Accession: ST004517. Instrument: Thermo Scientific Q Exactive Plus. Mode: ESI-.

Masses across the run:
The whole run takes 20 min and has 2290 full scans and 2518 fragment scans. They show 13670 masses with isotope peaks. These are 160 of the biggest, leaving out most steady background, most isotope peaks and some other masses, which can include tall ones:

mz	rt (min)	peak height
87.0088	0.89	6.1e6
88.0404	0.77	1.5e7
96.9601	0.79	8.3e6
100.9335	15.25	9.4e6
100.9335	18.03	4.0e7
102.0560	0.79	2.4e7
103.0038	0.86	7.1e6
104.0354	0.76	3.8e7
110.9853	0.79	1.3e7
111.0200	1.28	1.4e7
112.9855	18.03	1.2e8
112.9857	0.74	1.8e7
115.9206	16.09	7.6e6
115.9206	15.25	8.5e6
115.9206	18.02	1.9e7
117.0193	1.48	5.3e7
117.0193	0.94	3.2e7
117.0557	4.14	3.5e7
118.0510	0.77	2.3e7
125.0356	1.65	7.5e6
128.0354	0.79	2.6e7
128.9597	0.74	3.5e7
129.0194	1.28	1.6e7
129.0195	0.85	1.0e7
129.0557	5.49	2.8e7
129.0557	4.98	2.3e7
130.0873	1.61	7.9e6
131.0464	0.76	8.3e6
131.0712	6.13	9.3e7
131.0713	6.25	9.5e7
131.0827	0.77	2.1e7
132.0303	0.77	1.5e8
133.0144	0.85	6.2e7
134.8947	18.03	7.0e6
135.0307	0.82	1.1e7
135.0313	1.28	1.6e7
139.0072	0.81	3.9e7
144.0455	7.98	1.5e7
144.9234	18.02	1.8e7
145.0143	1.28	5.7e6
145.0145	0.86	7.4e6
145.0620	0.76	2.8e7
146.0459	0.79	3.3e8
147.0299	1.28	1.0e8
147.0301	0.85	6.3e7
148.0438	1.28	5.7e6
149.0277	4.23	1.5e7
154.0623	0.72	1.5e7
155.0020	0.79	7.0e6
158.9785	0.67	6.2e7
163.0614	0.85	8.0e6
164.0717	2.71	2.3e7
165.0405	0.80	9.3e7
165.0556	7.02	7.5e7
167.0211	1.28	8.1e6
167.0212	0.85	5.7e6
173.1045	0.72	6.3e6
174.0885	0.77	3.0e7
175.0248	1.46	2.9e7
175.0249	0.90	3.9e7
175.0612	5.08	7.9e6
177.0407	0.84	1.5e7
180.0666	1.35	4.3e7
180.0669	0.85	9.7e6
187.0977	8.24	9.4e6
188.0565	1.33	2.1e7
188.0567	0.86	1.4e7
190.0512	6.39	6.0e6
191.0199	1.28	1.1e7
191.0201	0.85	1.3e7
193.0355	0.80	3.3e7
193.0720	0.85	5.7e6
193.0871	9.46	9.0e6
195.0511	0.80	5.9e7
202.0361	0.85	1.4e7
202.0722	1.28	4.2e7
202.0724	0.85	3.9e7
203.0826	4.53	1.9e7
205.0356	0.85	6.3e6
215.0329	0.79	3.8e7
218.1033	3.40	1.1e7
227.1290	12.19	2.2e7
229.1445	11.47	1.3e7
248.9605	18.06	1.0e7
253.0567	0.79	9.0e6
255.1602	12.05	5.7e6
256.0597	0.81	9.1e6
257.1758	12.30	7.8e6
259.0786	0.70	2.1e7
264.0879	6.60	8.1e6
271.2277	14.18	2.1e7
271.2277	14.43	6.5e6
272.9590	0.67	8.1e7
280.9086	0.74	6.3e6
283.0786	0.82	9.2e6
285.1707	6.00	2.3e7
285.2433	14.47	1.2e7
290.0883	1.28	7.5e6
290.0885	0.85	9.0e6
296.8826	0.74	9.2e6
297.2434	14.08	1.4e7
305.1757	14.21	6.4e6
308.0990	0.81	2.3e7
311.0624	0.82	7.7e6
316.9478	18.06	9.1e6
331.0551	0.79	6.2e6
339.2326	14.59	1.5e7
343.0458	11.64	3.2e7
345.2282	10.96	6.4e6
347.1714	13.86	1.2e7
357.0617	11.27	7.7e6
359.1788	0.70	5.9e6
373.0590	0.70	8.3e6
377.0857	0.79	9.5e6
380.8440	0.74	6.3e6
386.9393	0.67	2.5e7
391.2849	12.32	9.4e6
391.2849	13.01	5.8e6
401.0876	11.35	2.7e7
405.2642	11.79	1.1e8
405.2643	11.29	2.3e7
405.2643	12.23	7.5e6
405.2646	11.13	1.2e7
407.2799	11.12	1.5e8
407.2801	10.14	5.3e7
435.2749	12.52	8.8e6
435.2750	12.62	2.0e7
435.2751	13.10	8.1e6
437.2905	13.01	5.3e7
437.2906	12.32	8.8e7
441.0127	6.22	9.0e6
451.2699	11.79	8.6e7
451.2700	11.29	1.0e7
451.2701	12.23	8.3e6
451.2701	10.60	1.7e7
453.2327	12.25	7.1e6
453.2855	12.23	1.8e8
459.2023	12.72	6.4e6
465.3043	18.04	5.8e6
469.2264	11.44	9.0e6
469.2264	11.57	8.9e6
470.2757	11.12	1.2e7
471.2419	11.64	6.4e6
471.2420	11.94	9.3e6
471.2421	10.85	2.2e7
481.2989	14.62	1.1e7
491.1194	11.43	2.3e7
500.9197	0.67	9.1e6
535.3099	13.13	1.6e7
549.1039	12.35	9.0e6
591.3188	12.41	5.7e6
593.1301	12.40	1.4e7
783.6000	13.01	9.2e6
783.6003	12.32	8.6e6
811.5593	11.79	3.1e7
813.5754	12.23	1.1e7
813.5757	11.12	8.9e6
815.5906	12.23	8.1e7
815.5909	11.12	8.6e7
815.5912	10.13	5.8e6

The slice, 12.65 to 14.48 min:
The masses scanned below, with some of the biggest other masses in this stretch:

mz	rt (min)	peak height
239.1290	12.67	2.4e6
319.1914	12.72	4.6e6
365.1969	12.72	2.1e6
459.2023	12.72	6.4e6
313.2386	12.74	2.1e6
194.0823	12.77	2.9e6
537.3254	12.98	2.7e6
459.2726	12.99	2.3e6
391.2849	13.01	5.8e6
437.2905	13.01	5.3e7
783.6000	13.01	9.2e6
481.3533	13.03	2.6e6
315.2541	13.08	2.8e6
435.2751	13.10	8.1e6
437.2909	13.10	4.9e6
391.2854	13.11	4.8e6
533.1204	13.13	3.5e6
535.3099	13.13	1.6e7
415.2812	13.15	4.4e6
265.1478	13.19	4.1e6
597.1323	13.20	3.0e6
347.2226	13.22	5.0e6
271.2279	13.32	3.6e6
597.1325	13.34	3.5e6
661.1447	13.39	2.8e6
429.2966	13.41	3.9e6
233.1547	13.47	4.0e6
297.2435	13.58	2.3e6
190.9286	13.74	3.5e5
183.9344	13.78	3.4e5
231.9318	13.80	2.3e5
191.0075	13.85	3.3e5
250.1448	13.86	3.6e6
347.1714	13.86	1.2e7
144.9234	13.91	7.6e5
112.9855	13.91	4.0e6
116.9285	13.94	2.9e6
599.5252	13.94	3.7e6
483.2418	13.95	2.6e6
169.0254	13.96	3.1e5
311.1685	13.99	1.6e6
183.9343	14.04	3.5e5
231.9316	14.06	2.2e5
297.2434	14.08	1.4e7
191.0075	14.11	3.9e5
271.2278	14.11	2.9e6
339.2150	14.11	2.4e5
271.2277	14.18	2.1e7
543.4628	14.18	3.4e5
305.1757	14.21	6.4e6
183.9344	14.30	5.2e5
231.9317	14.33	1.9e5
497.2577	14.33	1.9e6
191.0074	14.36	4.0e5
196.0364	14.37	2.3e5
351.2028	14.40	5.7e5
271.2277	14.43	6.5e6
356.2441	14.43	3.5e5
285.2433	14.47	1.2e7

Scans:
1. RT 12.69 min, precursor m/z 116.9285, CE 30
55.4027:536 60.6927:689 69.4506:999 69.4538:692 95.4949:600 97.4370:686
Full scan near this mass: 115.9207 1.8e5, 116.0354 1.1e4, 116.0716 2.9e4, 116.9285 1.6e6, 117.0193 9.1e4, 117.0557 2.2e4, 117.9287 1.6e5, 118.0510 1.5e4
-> Likely inorganic or metal-containing ion. This scan alone may not settle the call. Estimated probability 0.78.

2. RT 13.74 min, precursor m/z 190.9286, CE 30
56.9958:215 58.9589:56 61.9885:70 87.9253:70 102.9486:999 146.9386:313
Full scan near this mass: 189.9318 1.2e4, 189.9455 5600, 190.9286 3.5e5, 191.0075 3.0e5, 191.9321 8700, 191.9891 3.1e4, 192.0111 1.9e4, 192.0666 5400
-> Likely inorganic or metal-containing ion. Estimated probability 0.80.

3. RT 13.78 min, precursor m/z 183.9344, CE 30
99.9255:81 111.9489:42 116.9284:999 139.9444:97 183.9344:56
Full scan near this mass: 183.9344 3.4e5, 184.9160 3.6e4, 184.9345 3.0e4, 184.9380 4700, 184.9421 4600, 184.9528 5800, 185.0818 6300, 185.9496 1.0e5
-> Likely inorganic or metal-containing ion. Estimated probability 0.80.

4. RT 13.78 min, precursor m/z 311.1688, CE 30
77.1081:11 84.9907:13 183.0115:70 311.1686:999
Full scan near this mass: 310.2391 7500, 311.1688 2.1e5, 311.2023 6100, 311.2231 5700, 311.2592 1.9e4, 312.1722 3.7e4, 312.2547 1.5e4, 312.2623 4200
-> Likely formula C17H28O3S ([M-H]-, ion C17H27O3S-). Estimated probability 0.78.
Fragment ions: 311.1686 C17H27O3S- (precursor); 183.0115 C8H7O3S- loss of C9H20

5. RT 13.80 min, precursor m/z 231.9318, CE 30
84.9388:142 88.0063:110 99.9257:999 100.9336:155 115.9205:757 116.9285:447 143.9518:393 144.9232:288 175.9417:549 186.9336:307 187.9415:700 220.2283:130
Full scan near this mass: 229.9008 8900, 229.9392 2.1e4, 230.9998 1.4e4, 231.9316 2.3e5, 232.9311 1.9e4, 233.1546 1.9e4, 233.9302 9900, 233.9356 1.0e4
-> Likely inorganic or metal-containing ion. Estimated probability 0.80.

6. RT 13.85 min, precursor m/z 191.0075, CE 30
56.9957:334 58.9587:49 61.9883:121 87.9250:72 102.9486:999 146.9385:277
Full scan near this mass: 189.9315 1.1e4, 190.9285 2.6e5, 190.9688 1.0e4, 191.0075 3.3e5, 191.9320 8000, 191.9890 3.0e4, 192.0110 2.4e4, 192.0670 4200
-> Best ion formula, uncertain: C6H4N2NaO4-. Another ion of the same compound would help confirm this. Much of the strong signal is not assigned to this ion.

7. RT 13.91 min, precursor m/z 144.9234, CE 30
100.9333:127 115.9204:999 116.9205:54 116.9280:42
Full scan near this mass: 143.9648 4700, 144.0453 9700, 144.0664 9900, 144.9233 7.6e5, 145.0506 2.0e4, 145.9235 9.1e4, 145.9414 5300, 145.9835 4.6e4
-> Likely inorganic or metal-containing ion. Estimated probability 0.80.

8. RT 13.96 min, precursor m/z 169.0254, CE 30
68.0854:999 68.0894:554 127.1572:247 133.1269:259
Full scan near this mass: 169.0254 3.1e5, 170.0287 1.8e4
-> Best ion formula, uncertain: C6H5N2O4-. Much of the strong signal is not assigned to this ion.

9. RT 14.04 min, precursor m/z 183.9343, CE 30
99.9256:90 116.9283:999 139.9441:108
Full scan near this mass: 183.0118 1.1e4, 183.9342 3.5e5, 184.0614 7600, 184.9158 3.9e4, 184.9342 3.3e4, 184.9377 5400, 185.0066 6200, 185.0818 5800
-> Likely inorganic or metal-containing ion. Estimated probability 0.80.

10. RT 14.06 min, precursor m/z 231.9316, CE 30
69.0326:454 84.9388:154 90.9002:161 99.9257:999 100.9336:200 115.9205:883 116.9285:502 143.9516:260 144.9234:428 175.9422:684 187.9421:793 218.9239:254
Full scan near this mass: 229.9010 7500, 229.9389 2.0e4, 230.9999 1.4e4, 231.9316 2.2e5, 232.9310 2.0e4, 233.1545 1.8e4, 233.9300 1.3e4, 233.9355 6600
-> Likely inorganic or metal-containing ion. Estimated probability 0.80.

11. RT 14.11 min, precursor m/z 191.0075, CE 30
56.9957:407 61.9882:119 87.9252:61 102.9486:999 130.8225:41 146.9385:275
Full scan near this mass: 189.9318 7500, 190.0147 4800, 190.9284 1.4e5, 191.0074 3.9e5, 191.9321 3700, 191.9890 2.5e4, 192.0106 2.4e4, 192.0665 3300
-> Best ion formula, uncertain: C6H4N2NaO4-. Another ion of the same compound would help confirm this. Much of the strong signal is not assigned to this ion.

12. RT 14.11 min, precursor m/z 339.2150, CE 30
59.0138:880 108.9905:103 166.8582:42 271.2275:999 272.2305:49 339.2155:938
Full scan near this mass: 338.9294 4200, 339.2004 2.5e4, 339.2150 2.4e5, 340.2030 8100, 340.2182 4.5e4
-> [M-H+HCOONa]- of C16H32O3; a weak lead is 3-Hydroxyhexadecanoic acid, CCCCCCCCCCCCCC(O)CC(=O)O or something close to it. Estimated probability 0.52. Class: Fatty Acyls. Another ion of the same compound would help confirm this.
Fragment ions: 339.2155 C17H32NaO5- (precursor); 271.2275 C16H31O3- loss of CHNaO2; 108.9905 C3H2NaO3-; 59.0138 C2H3O2-

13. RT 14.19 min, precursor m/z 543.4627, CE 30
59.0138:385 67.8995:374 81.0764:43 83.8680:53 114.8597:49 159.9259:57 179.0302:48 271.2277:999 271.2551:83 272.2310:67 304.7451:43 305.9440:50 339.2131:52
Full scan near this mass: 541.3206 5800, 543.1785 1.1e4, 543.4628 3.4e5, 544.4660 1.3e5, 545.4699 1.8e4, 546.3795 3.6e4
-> Best ion formula, uncertain: C32H63O6-. Estimated probability 0.75.
Fragment ions: 271.2277 C16H31O3-; 59.0138 C2H3O2-

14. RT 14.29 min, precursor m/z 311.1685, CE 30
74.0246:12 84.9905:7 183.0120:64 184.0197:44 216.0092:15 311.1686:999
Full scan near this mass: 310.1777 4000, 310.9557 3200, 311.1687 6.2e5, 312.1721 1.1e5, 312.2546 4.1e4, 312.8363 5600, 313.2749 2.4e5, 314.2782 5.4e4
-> Likely formula C17H28O3S ([M-H]-, ion C17H27O3S-). Estimated probability 0.73. Class: Benzene and substituted derivatives.
Possible structures for C17H28O3S [M-H]- (probability): 4-undecylbenzenesulfonic acid, CCCCCCCCCCCc1ccc(S(=O)(=O)O)cc1, p=0.27; 4-undecan-2-ylbenzenesulfonic acid, CCCCCCCCCC(C)c1ccc(S(=O)(=O)O)cc1, p=0.09; 4-undecan-3-ylbenzenesulfonic acid, CCCCCCCCC(CC)c1ccc(S(=O)(=O)O)cc1, p=0.09; C11-LAS, CCCCCCC(CCCC)c1ccc(S(=O)(=O)O)cc1, p=0.04; other, p=0.51
Fragment ions: 311.1686 C17H27O3S- (precursor); 184.0197 C8H8O3S-•; 183.0120 C8H7O3S- loss of C9H20

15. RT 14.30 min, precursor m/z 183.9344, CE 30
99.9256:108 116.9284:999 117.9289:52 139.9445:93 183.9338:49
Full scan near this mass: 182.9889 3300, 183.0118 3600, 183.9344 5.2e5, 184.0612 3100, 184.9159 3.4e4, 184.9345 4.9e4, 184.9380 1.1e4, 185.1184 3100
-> Likely inorganic or metal-containing ion. Estimated probability 0.80.

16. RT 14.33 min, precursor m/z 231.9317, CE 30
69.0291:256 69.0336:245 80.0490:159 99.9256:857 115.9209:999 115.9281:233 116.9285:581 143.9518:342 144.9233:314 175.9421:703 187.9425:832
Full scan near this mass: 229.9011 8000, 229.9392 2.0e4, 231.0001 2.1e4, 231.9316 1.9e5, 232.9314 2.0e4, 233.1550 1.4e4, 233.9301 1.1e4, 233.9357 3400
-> Likely inorganic or metal-containing ion. Estimated probability 0.80.

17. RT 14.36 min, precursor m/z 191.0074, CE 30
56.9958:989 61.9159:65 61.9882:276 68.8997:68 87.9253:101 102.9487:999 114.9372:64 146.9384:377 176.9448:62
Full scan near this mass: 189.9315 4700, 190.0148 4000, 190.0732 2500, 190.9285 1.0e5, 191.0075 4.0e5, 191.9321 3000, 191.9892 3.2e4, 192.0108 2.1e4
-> Best ion formula, uncertain: C6H4N2NaO4-. Another ion of the same compound would help confirm this. Much of the strong signal is not assigned to this ion.

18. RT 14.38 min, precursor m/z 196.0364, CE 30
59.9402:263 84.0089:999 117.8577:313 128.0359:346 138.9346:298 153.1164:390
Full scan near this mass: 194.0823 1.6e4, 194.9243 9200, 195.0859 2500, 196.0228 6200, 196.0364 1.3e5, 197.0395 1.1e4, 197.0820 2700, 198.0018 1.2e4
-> Likely formula C7H7N3O4 ([M-H]-, ion C7H6N3O4-). Estimated probability 0.74.
Possible structures for C7H7N3O4 [M-H]- (probability): 4-amino-2,6-dinitrotoluene, Cc1c([N+](=O)[O-])cc(N)cc1[N+](=O)[O-], p=0.21; nihydrazone, CC(=O)NN=Cc1ccc([N+](=O)[O-])o1, p=0.06; 2-Methyl-3,5-dinitroaniline, Cc1c(N)cc([N+](=O)[O-])cc1[N+](=O)[O-], p=0.03; other, p=0.70
Fragment ions: 128.0359 C5H6NO3- loss of C2N2O; 84.0089 C3H2NO2- loss of C4H4N2O2

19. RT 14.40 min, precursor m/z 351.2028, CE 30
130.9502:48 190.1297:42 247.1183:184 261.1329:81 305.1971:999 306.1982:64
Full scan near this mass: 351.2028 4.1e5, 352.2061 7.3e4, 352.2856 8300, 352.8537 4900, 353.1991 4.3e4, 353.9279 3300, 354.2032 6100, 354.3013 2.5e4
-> Losses from the precursor: CH2O2 to 305.1971. Candidate ion formulas, none certain: C16H31O8- 0.90. Under C16H31O8-: fragment formulas: 305.1971 C15H29O6-, 247.1183 C11H19O6-. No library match.

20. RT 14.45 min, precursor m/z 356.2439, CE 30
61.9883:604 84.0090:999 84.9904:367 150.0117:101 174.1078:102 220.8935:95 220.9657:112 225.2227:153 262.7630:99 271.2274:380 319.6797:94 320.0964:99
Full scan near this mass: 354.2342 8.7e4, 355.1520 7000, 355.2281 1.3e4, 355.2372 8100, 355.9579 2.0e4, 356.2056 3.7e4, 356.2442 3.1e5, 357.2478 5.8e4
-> Candidate ion formulas, none certain: C19H34NO5- 0.79. Under C19H34NO5-: assigned product ions: 271.2274 C16H31O3-, 225.2227 C15H29O-, 84.0090 C3H2NO2-. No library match.

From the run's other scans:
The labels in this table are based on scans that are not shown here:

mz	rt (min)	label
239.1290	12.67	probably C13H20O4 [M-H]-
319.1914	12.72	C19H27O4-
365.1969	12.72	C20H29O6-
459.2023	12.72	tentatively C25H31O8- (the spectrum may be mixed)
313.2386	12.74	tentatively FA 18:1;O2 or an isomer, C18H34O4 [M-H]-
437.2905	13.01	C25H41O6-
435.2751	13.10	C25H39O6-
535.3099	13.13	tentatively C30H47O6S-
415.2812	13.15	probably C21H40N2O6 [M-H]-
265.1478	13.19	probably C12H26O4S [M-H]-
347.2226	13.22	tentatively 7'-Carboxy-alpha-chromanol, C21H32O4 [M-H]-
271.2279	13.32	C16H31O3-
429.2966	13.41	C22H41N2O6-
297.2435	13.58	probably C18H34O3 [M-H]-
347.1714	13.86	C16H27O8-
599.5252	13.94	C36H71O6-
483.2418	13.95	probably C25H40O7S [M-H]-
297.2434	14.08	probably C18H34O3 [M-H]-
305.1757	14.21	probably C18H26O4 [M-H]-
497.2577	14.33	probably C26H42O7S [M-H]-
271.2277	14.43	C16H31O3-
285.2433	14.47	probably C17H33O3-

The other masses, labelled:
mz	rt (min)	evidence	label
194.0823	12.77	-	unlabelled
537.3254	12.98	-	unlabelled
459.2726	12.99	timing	probably [M-H+HCOONa]- of the molecule that gives 437.2905 (C24H40O4)
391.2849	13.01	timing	probably [M-H]- of the molecule that gives 437.2905 (C24H40O4)
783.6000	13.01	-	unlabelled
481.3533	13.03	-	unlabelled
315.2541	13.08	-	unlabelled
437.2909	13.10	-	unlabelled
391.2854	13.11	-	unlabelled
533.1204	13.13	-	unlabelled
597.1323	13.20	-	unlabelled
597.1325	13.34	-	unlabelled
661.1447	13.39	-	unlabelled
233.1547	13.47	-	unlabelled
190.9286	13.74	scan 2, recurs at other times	probably an inorganic or metal-containing ion (perhaps background, or a peak's tail)
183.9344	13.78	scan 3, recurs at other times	probably an inorganic or metal-containing ion (perhaps background, or a peak's tail)
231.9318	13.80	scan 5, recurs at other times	probably an inorganic or metal-containing ion (perhaps background, or a peak's tail)
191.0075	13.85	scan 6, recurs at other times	tentatively C6H4N2NaO4- (the spectrum may be mixed) (perhaps background, or a peak's tail)
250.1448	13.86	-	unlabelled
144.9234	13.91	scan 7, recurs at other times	probably an inorganic or metal-containing ion (perhaps background, or a peak's tail)
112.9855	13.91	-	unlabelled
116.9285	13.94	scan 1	probably an inorganic or metal-containing ion
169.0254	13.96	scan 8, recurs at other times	tentatively C6H5N2O4- (the spectrum may be mixed) (perhaps background, or a peak's tail)
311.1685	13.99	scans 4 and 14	probably C17H28O3S [M-H]-
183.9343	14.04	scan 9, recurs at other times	probably an inorganic or metal-containing ion (perhaps background, or a peak's tail)
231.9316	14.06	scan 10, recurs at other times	probably an inorganic or metal-containing ion (perhaps background, or a peak's tail)
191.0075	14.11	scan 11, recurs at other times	tentatively C6H4N2NaO4- (the spectrum may be mixed) (perhaps background, or a peak's tail)
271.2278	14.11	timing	probably [M-H]- of the molecule that gives 339.2150 (tentatively 3-Hydroxyhexadecanoic acid or an isomer)
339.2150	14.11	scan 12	tentatively 3-Hydroxyhexadecanoic acid or an isomer, C16H32O3 [M-H+HCOONa]-
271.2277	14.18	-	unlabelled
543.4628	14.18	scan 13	tentatively C32H63O6-
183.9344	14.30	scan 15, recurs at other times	probably an inorganic or metal-containing ion (perhaps background, or a peak's tail)
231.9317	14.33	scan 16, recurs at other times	probably an inorganic or metal-containing ion (perhaps background, or a peak's tail)
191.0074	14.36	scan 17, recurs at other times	tentatively C6H4N2NaO4- (the spectrum may be mixed) (perhaps background, or a peak's tail)
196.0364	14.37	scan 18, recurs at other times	probably C7H7N3O4 [M-H]- (perhaps background, or a peak's tail)
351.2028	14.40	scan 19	unlabelled
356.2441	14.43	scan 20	unlabelled

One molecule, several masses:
- At 13.01 min, 3 masses probably come from one molecule, C24H40O4: 437.2905 [M+HCOO]-, 391.2849 [M-H]- and 459.2726 [M-H+HCOONa]-.
- At 14.11 min, 2 masses probably come from one molecule, tentatively 3-Hydroxyhexadecanoic acid or an isomer (C16H32O3): 339.2150 [M-H+HCOONa]- and 271.2278 [M-H]-.